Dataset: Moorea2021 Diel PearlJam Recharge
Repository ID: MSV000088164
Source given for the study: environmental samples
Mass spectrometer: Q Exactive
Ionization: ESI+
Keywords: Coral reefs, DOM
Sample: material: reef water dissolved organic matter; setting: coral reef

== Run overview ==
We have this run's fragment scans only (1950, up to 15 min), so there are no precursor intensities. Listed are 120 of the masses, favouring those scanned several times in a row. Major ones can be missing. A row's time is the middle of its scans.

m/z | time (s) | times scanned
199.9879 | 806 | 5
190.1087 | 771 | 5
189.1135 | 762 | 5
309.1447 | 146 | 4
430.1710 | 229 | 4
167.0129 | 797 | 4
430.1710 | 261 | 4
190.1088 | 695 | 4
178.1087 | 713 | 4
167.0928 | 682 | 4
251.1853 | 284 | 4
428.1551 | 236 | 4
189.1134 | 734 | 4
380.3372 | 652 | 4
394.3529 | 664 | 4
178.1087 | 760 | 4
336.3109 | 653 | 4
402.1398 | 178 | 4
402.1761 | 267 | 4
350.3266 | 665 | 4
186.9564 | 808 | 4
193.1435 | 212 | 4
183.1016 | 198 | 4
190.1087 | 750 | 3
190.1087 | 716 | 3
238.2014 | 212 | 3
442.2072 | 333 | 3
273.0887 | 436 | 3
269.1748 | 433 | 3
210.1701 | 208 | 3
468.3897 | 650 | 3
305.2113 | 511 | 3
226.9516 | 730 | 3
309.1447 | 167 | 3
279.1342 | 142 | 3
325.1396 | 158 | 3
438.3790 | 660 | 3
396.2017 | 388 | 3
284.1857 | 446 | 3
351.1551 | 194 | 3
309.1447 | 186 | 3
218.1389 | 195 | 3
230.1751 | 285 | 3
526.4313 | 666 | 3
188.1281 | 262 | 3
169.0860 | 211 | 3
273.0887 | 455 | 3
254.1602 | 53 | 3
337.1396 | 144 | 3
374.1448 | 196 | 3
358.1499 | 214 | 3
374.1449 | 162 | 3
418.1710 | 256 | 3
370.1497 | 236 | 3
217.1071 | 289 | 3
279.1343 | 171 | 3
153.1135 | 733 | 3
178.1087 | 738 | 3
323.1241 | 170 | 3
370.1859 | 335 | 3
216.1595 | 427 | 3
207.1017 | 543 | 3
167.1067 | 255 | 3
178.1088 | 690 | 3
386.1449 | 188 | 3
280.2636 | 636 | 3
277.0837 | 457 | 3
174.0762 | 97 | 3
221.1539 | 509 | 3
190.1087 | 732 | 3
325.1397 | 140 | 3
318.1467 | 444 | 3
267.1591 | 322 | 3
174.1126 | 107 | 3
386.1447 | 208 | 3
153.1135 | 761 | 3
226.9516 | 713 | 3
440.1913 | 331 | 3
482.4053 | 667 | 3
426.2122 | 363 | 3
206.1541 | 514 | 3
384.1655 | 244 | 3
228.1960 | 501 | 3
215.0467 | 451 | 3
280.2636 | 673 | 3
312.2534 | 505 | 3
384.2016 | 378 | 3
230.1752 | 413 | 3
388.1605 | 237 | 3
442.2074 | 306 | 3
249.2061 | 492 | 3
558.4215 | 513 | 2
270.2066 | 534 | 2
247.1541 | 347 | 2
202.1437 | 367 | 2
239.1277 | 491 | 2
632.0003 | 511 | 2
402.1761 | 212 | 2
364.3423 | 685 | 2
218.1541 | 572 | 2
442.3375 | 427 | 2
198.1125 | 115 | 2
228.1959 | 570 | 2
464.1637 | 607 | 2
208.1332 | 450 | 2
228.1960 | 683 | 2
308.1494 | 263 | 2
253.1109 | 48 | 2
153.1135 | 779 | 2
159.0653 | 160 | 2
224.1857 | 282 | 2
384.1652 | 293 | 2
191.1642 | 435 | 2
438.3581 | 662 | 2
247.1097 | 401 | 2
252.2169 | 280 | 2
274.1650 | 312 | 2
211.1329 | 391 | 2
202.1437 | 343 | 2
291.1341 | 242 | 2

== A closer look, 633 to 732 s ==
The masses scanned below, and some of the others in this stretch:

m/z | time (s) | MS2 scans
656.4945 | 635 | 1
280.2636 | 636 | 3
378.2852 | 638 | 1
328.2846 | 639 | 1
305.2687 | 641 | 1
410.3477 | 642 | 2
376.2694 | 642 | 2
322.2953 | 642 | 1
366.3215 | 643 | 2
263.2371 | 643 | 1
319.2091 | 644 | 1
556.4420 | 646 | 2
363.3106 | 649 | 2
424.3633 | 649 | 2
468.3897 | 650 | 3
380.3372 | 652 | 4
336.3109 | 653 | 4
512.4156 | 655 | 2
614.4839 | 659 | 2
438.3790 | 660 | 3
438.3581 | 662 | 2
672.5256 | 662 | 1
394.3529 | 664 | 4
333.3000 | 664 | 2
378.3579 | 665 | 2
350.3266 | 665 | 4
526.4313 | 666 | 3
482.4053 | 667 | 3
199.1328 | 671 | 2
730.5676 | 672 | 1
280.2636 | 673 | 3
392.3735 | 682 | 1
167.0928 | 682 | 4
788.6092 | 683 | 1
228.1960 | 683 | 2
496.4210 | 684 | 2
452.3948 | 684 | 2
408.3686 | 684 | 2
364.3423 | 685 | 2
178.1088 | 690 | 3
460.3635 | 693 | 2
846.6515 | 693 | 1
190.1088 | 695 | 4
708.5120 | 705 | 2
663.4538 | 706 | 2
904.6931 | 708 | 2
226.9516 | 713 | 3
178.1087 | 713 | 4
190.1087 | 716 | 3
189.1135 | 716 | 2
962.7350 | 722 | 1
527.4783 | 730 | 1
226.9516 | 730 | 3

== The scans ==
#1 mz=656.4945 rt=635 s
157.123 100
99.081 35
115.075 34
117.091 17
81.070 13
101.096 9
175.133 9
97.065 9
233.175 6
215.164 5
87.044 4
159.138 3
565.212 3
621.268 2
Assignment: Likely formula C33H66O11 ([M+NH4]+, ion C33H70NO11+). (p = 0.87). Likely class: Organooxygen compounds.
Peak formulas, by exact mass: 81.070 C6H9+; 97.065 C6H9O+; 99.081 C6H11O+; 101.096 C6H13O+; 115.075 C6H11O2+; 117.091 C6H13O2+; 157.123 C9H17O2+; 175.133 C9H19O3+; 215.164 C12H23O3+; 233.175 C12H25O4+
Chance of each structure for C33H66O11 [M+NH4]+: C=CCOCC(C)OCC(C)OCC(C)OCC(C)OCC(C)OCC(C)OCC(C)OCC(C)OCC(C)OCC(C)O (in silico): 0.15; C=CCOC(C)COC(C)COC(C)COC(C)COC(C)COC(C)COC(C)COC(C)COC(C)COC(C)CO (in silico): 0.05; something else: 0.80

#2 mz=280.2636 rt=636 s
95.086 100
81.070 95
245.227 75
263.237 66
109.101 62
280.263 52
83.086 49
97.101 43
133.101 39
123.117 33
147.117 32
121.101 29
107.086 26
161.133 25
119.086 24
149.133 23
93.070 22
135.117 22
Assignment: The ion is C18H34NO+. (p = 0.99). Likely class: Fatty Acyls.
Peak formulas, by exact mass: 81.070 C6H9+ (C12H25NO lost); 83.086 C6H11+ (C12H23NO lost); 93.070 C7H9+ (C11H25NO lost); 95.086 C7H11+ (C11H23NO lost); 97.101 C7H13+ (C11H21NO lost); 107.086 C8H11+ (C10H23NO lost); 109.101 C8H13+ (C10H21NO lost); 119.086 C9H11+; 121.101 C9H13+ (C9H21NO lost); 123.117 C9H15+ (C9H19NO lost); 133.101 C10H13+; 135.117 C10H15+ (C8H19NO lost); 147.117 C11H15+; 149.133 C11H17+ (C7H17NO lost); 245.227 C18H29+ (H2O + NH3 lost); 263.237 C18H31O+ (NH3 lost); 280.263 C18H34NO+ (precursor)

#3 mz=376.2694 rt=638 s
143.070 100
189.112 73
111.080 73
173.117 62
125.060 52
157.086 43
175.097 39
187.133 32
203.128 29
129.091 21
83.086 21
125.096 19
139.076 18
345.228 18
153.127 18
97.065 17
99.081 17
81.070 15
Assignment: Likely formula C19H34O6 ([M+NH4]+, ion C19H38NO6+). (p = 0.97). Likely class: Fatty Acyls.
Peak formulas, by exact mass: 81.070 C6H9+; 83.086 C6H11+; 97.065 C6H9O+; 99.081 C6H11O+; 111.080 C7H11O+; 125.060 C7H9O2+; 125.096 C8H13O+; 129.091 C7H13O2+; 139.076 C8H11O2+; 143.070 C7H11O3+; 153.127 C10H17O+; 157.086 C8H13O3+; 173.117 C9H17O3+; 175.097 C8H15O4+; 187.133 C10H19O3+ (C9H19NO3 lost); 189.112 C9H17O4+ (C10H21NO2 lost); 203.128 C10H19O4+ (C9H19NO2 lost); 345.228 C18H33O6+ (CH5N lost)

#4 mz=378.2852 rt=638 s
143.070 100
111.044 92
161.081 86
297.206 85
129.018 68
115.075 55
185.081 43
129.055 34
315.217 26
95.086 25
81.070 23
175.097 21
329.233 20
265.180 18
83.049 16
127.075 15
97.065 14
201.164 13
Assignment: Likely formula C19H36O6 ([M+NH4]+, ion C19H40NO6+). (p = 0.94).
Peak formulas, by exact mass: 81.070 C6H9+; 83.049 C5H7O+; 95.086 C7H11+; 97.065 C6H9O+; 111.044 C6H7O2+; 115.075 C6H11O2+; 127.075 C7H11O2+; 129.018 C5H5O4+; 129.055 C6H9O3+; 143.070 C7H11O3+; 161.081 C7H13O4+; 175.097 C8H15O4+; 185.081 C9H13O4+; 201.164 C15H21+; 265.180 C16H25O3+; 297.206 C17H29O4+; 315.217 C17H31O5+; 329.233 C18H33O5+

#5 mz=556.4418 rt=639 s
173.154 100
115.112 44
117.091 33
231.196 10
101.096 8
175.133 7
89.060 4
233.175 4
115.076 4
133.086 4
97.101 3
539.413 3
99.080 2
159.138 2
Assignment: Likely formula C28H58O9 ([M+NH4]+, ion C28H62NO9+). (p = 0.99). Likely class: Organooxygen compounds.
Peak formulas, by exact mass: 89.060 C4H9O2+; 101.096 C6H13O+; 115.112 C7H15O+; 117.091 C6H13O2+; 173.154 C10H21O2+; 175.133 C9H19O3+; 231.196 C13H27O3+; 233.175 C12H25O4+
Chance of each structure for C28H58O9 [M+NH4]+: CCCCOCC(C)OCC(C)OCC(C)OCC(C)OCC(C)OCC(C)OCC(C)OCC(C)O: 0.26; CCCCOC(C)COC(C)COC(C)COC(C)COC(C)COC(C)COC(C)COC(C)CO: 0.06; something else: 0.68

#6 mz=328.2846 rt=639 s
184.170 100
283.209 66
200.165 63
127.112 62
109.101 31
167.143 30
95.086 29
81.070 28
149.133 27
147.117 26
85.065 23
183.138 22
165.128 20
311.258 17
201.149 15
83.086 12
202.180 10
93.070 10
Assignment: The ion is C19H38NO3+. (p = 1.00).
Peak formulas, by exact mass: 81.070 C6H9+; 83.086 C6H11+; 85.065 C5H9O+; 93.070 C7H9+; 95.086 C7H11+; 109.101 C8H13+; 127.112 C8H15O+; 147.117 C11H15+; 149.133 C11H17+; 165.128 C11H17O+; 167.143 C11H19O+ (C8H19NO2 lost); 183.138 C11H19O2+ (C8H19NO lost); 184.170 C11H22NO+ (C8H16O2 lost); 200.165 C11H22NO2+ (C8H16O lost); 201.149 C11H21O3+ (C8H17N lost); 202.180 C11H24NO2+ (C8H14O lost); 311.258 C19H35O3+ (NH3 lost)

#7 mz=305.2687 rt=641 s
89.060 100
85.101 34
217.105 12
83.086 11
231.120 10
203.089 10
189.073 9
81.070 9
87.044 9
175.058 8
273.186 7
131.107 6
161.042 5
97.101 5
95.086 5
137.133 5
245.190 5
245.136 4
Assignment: Likely formula C17H36O4 ([M+H]+, ion C17H37O4+). (p = 0.95). Likely class: Organooxygen compounds.
Peak formulas, by exact mass: 81.070 C6H9+; 83.086 C6H11+; 85.101 C6H13+; 87.044 C4H7O2+; 95.086 C7H11+; 97.101 C7H13+; 131.107 C7H15O2+ (C10H22O2 lost); 137.133 C10H17+
Chance of each structure for C17H36O4 [M+H]+: CCCCCCCCCCOCCOCCOCC(C)O (in silico): 0.17; CCCCCCCCCCOCCOCCOCCCO (in silico): 0.03; something else: 0.80

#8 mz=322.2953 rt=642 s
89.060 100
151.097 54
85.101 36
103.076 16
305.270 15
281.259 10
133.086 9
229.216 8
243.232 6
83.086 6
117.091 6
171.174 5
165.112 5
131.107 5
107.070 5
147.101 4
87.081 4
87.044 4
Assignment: Comes out with scan 7, and together they fit one molecule, C17H36O4, as [M+H]+ there and [M+NH4]+ here. [M+NH4]+ of C17H36O4; a weak lead is 2-[2-(2-undecoxyethoxy)ethoxy]ethanol, CCCCCCCCCCCOCCOCCOCCO or something close to it. (p = 0.65). Likely class: Organooxygen compounds.
Peak formulas, by exact mass: 83.086 C6H11+; 85.101 C6H13+; 103.076 C5H11O2+; 107.070 C4H11O3+; 117.091 C6H13O2+; 131.107 C7H15O2+; 151.097 C6H15O4+ (C11H25N lost); 165.112 C7H17O4+ (C10H23N lost); 171.174 C11H23O+; 229.216 C14H29O2+; 243.232 C15H31O2+

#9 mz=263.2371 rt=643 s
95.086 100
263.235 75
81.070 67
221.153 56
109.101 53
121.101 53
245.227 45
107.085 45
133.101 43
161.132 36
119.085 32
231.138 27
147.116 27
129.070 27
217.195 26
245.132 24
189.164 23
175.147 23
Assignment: The ion is C18H31O+. (p = 1.00).
Peak formulas, by exact mass: 81.070 C6H9+ (C12H22O lost); 95.086 C7H11+ (C11H20O lost); 107.085 C8H11+ (C10H20O lost); 109.101 C8H13+ (C10H18O lost); 119.085 C9H11+ (C9H20O lost); 121.101 C9H13+ (C9H18O lost); 133.101 C10H13+ (C8H18O lost); 147.116 C11H15+ (C7H16O lost); 161.132 C12H17+ (C6H14O lost); 189.164 C14H21+ (C4H10O lost); 217.195 C16H25+ (C2H6O lost); 245.227 C18H29+ (H2O lost); 263.235 C18H31O+ (precursor)

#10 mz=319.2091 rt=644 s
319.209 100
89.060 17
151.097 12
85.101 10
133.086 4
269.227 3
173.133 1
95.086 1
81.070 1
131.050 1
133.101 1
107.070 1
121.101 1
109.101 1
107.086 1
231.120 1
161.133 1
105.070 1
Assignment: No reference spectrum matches. Formula: undetermined. Small ions: 173.133 C13H17+, 161.133 C12H17+, 151.097 C6H15O4+, 121.101 C9H13+, 109.101 C8H13+, 107.086 C8H11+, 107.070 C4H11O3+, 105.070 C8H9+, 95.086 C7H11+, 89.060 C4H9O2+, 85.101 C6H13+, 81.070 C6H9+.

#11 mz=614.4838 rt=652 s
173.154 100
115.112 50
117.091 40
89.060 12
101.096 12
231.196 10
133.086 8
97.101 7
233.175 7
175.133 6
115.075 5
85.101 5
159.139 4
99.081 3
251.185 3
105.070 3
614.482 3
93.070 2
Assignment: Likely formula C31H64O10 ([M+NH4]+, ion C31H68NO10+). (p = 0.97). Likely class: Organooxygen compounds.
Peak formulas, by exact mass: 85.101 C6H13+; 89.060 C4H9O2+; 97.101 C7H13+; 101.096 C6H13O+; 115.075 C6H11O2+; 115.112 C7H15O+; 117.091 C6H13O2+; 133.086 C6H13O3+; 159.139 C9H19O2+; 173.154 C10H21O2+; 175.133 C9H19O3+; 231.196 C13H27O3+; 233.175 C12H25O4+; 614.482 C31H68NO10+ (precursor)
Chance of each structure for C31H64O10 [M+NH4]+: CCCCOCC(C)OCC(C)OCC(C)OCC(C)OCC(C)OCC(C)OCC(C)OCC(C)OCC(C)O: 0.43; CCCCOC(C)COC(C)COC(C)COC(C)COC(C)COC(C)COC(C)COC(C)COC(C)CO: 0.14; something else: 0.43

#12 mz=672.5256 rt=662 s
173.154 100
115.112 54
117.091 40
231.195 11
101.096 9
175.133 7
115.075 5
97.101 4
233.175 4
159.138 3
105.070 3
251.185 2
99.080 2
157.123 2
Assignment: Likely formula C34H70O11 ([M+NH4]+, ion C34H74NO11+). (p = 0.95). Likely class: Organooxygen compounds.
Peak formulas, by exact mass: 101.096 C6H13O+; 115.075 C6H11O2+; 115.112 C7H15O+; 117.091 C6H13O2+; 173.154 C10H21O2+; 175.133 C9H19O3+; 231.195 C13H27O3+
Chance of each structure for C34H70O11 [M+NH4]+: CCCCOC(C)COC(C)COC(C)COC(C)COC(C)COC(C)COC(C)COC(C)COC(C)COC(C)CO: 0.15; CCCCOCC(C)OCC(C)OCC(C)OCC(C)OCC(C)OCC(C)OCC(C)OCC(C)OCC(C)OCC(C)O (in silico): 0.12; something else: 0.73

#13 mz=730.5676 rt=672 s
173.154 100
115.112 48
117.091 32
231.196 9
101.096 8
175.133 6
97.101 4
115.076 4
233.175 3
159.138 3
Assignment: Likely formula C37H76O12 ([M+NH4]+, ion C37H80NO12+). (p = 0.91). Likely class: Organooxygen compounds.
Peak formulas, by exact mass: 97.101 C7H13+; 101.096 C6H13O+; 115.112 C7H15O+; 117.091 C6H13O2+; 173.154 C10H21O2+; 175.133 C9H19O3+; 231.196 C13H27O3+
Chance of each structure for C37H76O12 [M+NH4]+: CCCCOCC(C)OCC(C)OCC(C)OCC(C)OCC(C)OCC(C)OCC(C)OCC(C)OCC(C)OCC(C)OCC(C)O: 0.38; CCCCOC(C)COC(C)COC(C)COC(C)COC(C)COC(C)COC(C)COC(C)COC(C)COC(C)COC(C)CO: 0.13; CCCCOCCCOCCCOCCCOCCCOCCCOCCCOCCCOCCCOCCCOCCCOCCCO: 0.03; something else: 0.46

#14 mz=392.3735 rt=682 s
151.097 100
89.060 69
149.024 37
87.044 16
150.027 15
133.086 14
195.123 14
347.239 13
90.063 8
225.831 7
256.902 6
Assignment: [M+NH4]+ of C22H46O4; probably 2-[2-(2-hexadecoxyethoxy)ethoxy]ethanol, CCCCCCCCCCCCCCCCOCCOCCOCCO or a near isomer. (p = 0.71).
Peak formulas, by exact mass: 87.044 C4H7O2+; 151.097 C6H15O4+

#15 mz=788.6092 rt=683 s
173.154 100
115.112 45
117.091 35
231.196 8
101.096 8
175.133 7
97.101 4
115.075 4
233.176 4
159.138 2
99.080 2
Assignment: Likely formula C40H82O13 ([M+NH4]+, ion C40H86NO13+). (p = 0.88). Likely class: Organooxygen compounds.
Peak formulas, by exact mass: 97.101 C7H13+; 101.096 C6H13O+; 115.112 C7H15O+; 117.091 C6H13O2+; 173.154 C10H21O2+; 175.133 C9H19O3+; 231.196 C13H27O3+
Chance of each structure for C40H82O13 [M+NH4]+: CCCCOCC(C)OCC(C)OCC(C)OCC(C)OCC(C)OCC(C)OCC(C)OCC(C)OCC(C)OCC(C)OCC(C)OCC(C)O: 0.49; CCCCOC(C)COC(C)COC(C)COC(C)COC(C)COC(C)COC(C)COC(C)COC(C)COC(C)COC(C)COC(C)CO: 0.15; something else: 0.36

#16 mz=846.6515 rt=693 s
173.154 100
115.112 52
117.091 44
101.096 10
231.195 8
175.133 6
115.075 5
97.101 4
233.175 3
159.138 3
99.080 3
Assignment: Likely formula C43H88O14 ([M+NH4]+, ion C43H92NO14+). (p = 0.84). Likely class: Organooxygen compounds.
Peak formulas, by exact mass: 97.101 C7H13+; 101.096 C6H13O+; 115.075 C6H11O2+; 115.112 C7H15O+; 117.091 C6H13O2+; 173.154 C10H21O2+; 175.133 C9H19O3+; 231.195 C13H27O3+
Chance of each structure for C43H88O14 [M+NH4]+: CCCCOCC(C)OCC(C)OCC(C)OCC(C)OCC(C)OCC(C)OCC(C)OCC(C)OCC(C)OCC(C)OCC(C)OCC(C)OCC(C)O (in silico): 0.17; CCCCOC(C)COC(C)COC(C)COC(C)COC(C)COC(C)COC(C)COC(C)COC(C)COC(C)COC(C)COC(C)COC(C)CO: 0.09; something else: 0.74

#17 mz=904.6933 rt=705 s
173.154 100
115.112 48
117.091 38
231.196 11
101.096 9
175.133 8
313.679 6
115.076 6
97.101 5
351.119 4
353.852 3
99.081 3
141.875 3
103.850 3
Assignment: Tentative composition C46H98NO15+. (p = 0.66).
Peak formulas, by exact mass: 97.101 C7H13+; 101.096 C6H13O+; 115.076 C6H11O2+; 115.112 C7H15O+; 117.091 C6H13O2+; 173.154 C10H21O2+; 175.133 C9H19O3+; 231.196 C13H27O3+
Chance of each structure for C46H94O15 [M+NH4]+: CCCCOCC(C)OCC(C)OCC(C)OCC(C)OCC(C)OCC(C)OCC(C)OCC(C)OCC(C)OCC(C)OCC(C)OCC(C)OCC(C)OCC(C)O: 0.43; CCCCOC(C)COC(C)COC(C)COC(C)COC(C)COC(C)COC(C)COC(C)COC(C)COC(C)COC(C)COC(C)COC(C)COC(C)CO: 0.09; something else: 0.48

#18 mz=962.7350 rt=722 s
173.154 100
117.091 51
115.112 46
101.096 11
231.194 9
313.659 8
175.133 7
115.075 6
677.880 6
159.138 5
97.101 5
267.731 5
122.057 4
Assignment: Tentative composition C49H104NO16+. (p = 0.50).
Peak formulas, by exact mass: 97.101 C7H13+; 101.096 C6H13O+; 115.075 C6H11O2+; 115.112 C7H15O+; 117.091 C6H13O2+; 159.138 C9H19O2+; 173.154 C10H21O2+; 175.133 C9H19O3+
Chance of each structure for C49H100O16 [M+NH4]+: CCCCOCC(C)OCC(C)OCC(C)OCC(C)OCC(C)OCC(C)OCC(C)OCC(C)OCC(C)OCC(C)OCC(C)OCC(C)OCC(C)OCC(C)OCC(C)O (in silico): 0.13; something else: 0.87

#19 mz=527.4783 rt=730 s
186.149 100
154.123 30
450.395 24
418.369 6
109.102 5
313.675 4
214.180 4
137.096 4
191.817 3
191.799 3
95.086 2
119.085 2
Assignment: Tentative composition C31H63N2O4+. (p = 0.51).
Peak formulas, by exact mass: 109.102 C8H13+; 154.123 C9H16NO+; 186.149 C10H20NO2+; 450.395 C28H52NO3+

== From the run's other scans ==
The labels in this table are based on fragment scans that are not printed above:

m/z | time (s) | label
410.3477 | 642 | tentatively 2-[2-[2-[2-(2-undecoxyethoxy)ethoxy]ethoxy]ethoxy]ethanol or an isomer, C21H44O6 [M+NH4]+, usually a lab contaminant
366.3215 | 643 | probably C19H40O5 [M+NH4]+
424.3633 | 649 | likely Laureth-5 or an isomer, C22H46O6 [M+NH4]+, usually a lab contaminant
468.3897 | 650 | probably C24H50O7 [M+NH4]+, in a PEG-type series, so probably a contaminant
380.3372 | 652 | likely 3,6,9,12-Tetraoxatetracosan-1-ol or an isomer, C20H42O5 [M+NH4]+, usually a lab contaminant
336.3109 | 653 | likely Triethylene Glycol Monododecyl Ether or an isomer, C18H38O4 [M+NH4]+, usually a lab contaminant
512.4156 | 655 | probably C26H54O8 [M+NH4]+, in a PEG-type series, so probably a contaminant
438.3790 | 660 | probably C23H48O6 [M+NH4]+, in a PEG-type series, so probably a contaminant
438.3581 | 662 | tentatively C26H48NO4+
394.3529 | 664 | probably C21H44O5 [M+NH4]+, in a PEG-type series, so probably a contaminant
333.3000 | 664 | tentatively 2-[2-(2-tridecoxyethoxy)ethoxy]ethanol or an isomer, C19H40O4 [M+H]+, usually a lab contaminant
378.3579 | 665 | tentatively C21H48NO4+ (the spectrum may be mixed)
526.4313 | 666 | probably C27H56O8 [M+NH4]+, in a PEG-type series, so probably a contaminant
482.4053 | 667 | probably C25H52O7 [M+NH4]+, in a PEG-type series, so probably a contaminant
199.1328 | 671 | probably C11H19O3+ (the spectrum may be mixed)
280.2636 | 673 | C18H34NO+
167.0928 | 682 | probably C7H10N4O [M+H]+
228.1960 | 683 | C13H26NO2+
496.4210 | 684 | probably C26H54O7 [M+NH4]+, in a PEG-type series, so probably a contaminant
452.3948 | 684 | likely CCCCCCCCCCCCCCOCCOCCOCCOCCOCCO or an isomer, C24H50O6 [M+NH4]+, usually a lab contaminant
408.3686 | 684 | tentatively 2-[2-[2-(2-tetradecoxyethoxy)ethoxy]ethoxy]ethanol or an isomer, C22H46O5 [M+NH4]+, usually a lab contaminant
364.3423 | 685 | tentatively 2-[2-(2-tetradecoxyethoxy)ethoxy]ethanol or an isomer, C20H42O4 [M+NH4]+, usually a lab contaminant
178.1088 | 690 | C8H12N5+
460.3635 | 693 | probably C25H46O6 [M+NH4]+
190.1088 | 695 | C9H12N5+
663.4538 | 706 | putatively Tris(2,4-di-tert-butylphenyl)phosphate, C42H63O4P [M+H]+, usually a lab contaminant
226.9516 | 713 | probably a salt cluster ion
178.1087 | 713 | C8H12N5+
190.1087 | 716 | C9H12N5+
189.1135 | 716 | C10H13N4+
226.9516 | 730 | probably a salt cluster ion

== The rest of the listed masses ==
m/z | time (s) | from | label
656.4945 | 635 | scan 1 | probably C33H66O11 [M+NH4]+
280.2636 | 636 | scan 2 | C18H34NO+
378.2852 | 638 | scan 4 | probably C19H36O6 [M+NH4]+
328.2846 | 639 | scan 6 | C19H38NO3+
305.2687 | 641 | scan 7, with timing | probably [M+H]+ of the molecule that gives 322.2953 (tentatively 2-[2-(2-undecoxyethoxy)ethoxy]ethanol or an isomer), usually a lab contaminant
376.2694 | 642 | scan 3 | probably C19H34O6 [M+NH4]+
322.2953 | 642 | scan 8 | tentatively 2-[2-(2-undecoxyethoxy)ethoxy]ethanol or an isomer, C17H36O4 [M+NH4]+, usually a lab contaminant
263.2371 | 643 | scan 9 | C18H31O+
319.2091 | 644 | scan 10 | no label
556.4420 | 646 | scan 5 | probably C28H58O9 [M+NH4]+, in a PEG-type series, so probably a contaminant
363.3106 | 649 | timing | probably [M+H]+ of the molecule that gives 380.3372 (likely 3,6,9,12-Tetraoxatetracosan-1-ol or an isomer), usually a lab contaminant
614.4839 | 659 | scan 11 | probably C31H64O10 [M+NH4]+
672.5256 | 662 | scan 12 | probably C34H70O11 [M+NH4]+
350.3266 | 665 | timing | probably [M+NH4]+ of the molecule that gives 333.3000 (tentatively 2-[2-(2-tridecoxyethoxy)ethoxy]ethanol or an isomer), usually a lab contaminant
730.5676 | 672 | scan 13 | probably C37H76O12 [M+NH4]+
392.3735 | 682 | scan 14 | likely 2-[2-(2-hexadecoxyethoxy)ethoxy]ethanol or an isomer, C22H46O4 [M+NH4]+, usually a lab contaminant
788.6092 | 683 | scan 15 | probably C40H82O13 [M+NH4]+
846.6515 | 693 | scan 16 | probably C43H88O14 [M+NH4]+
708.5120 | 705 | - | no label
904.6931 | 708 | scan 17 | tentatively C46H98NO15+
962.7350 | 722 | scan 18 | tentatively C49H104NO16+
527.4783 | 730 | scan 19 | tentatively C31H63N2O4+

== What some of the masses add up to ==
- At 642 s, 2 masses probably come from one molecule, tentatively 2-[2-(2-undecoxyethoxy)ethoxy]ethanol or an isomer (C17H36O4), usually a lab contaminant: 322.2953 [M+NH4]+ and 305.2687 [M+H]+.
- At 652 s, 2 masses probably come from one molecule, likely 3,6,9,12-Tetraoxatetracosan-1-ol or an isomer (C20H42O5), usually a lab contaminant: 380.3372 [M+NH4]+ and 363.3106 [M+H]+.
- At 664 s, 2 masses probably come from one molecule, tentatively 2-[2-(2-tridecoxyethoxy)ethoxy]ethanol or an isomer (C19H40O4), usually a lab contaminant: 333.3000 [M+H]+ and 350.3266 [M+NH4]+.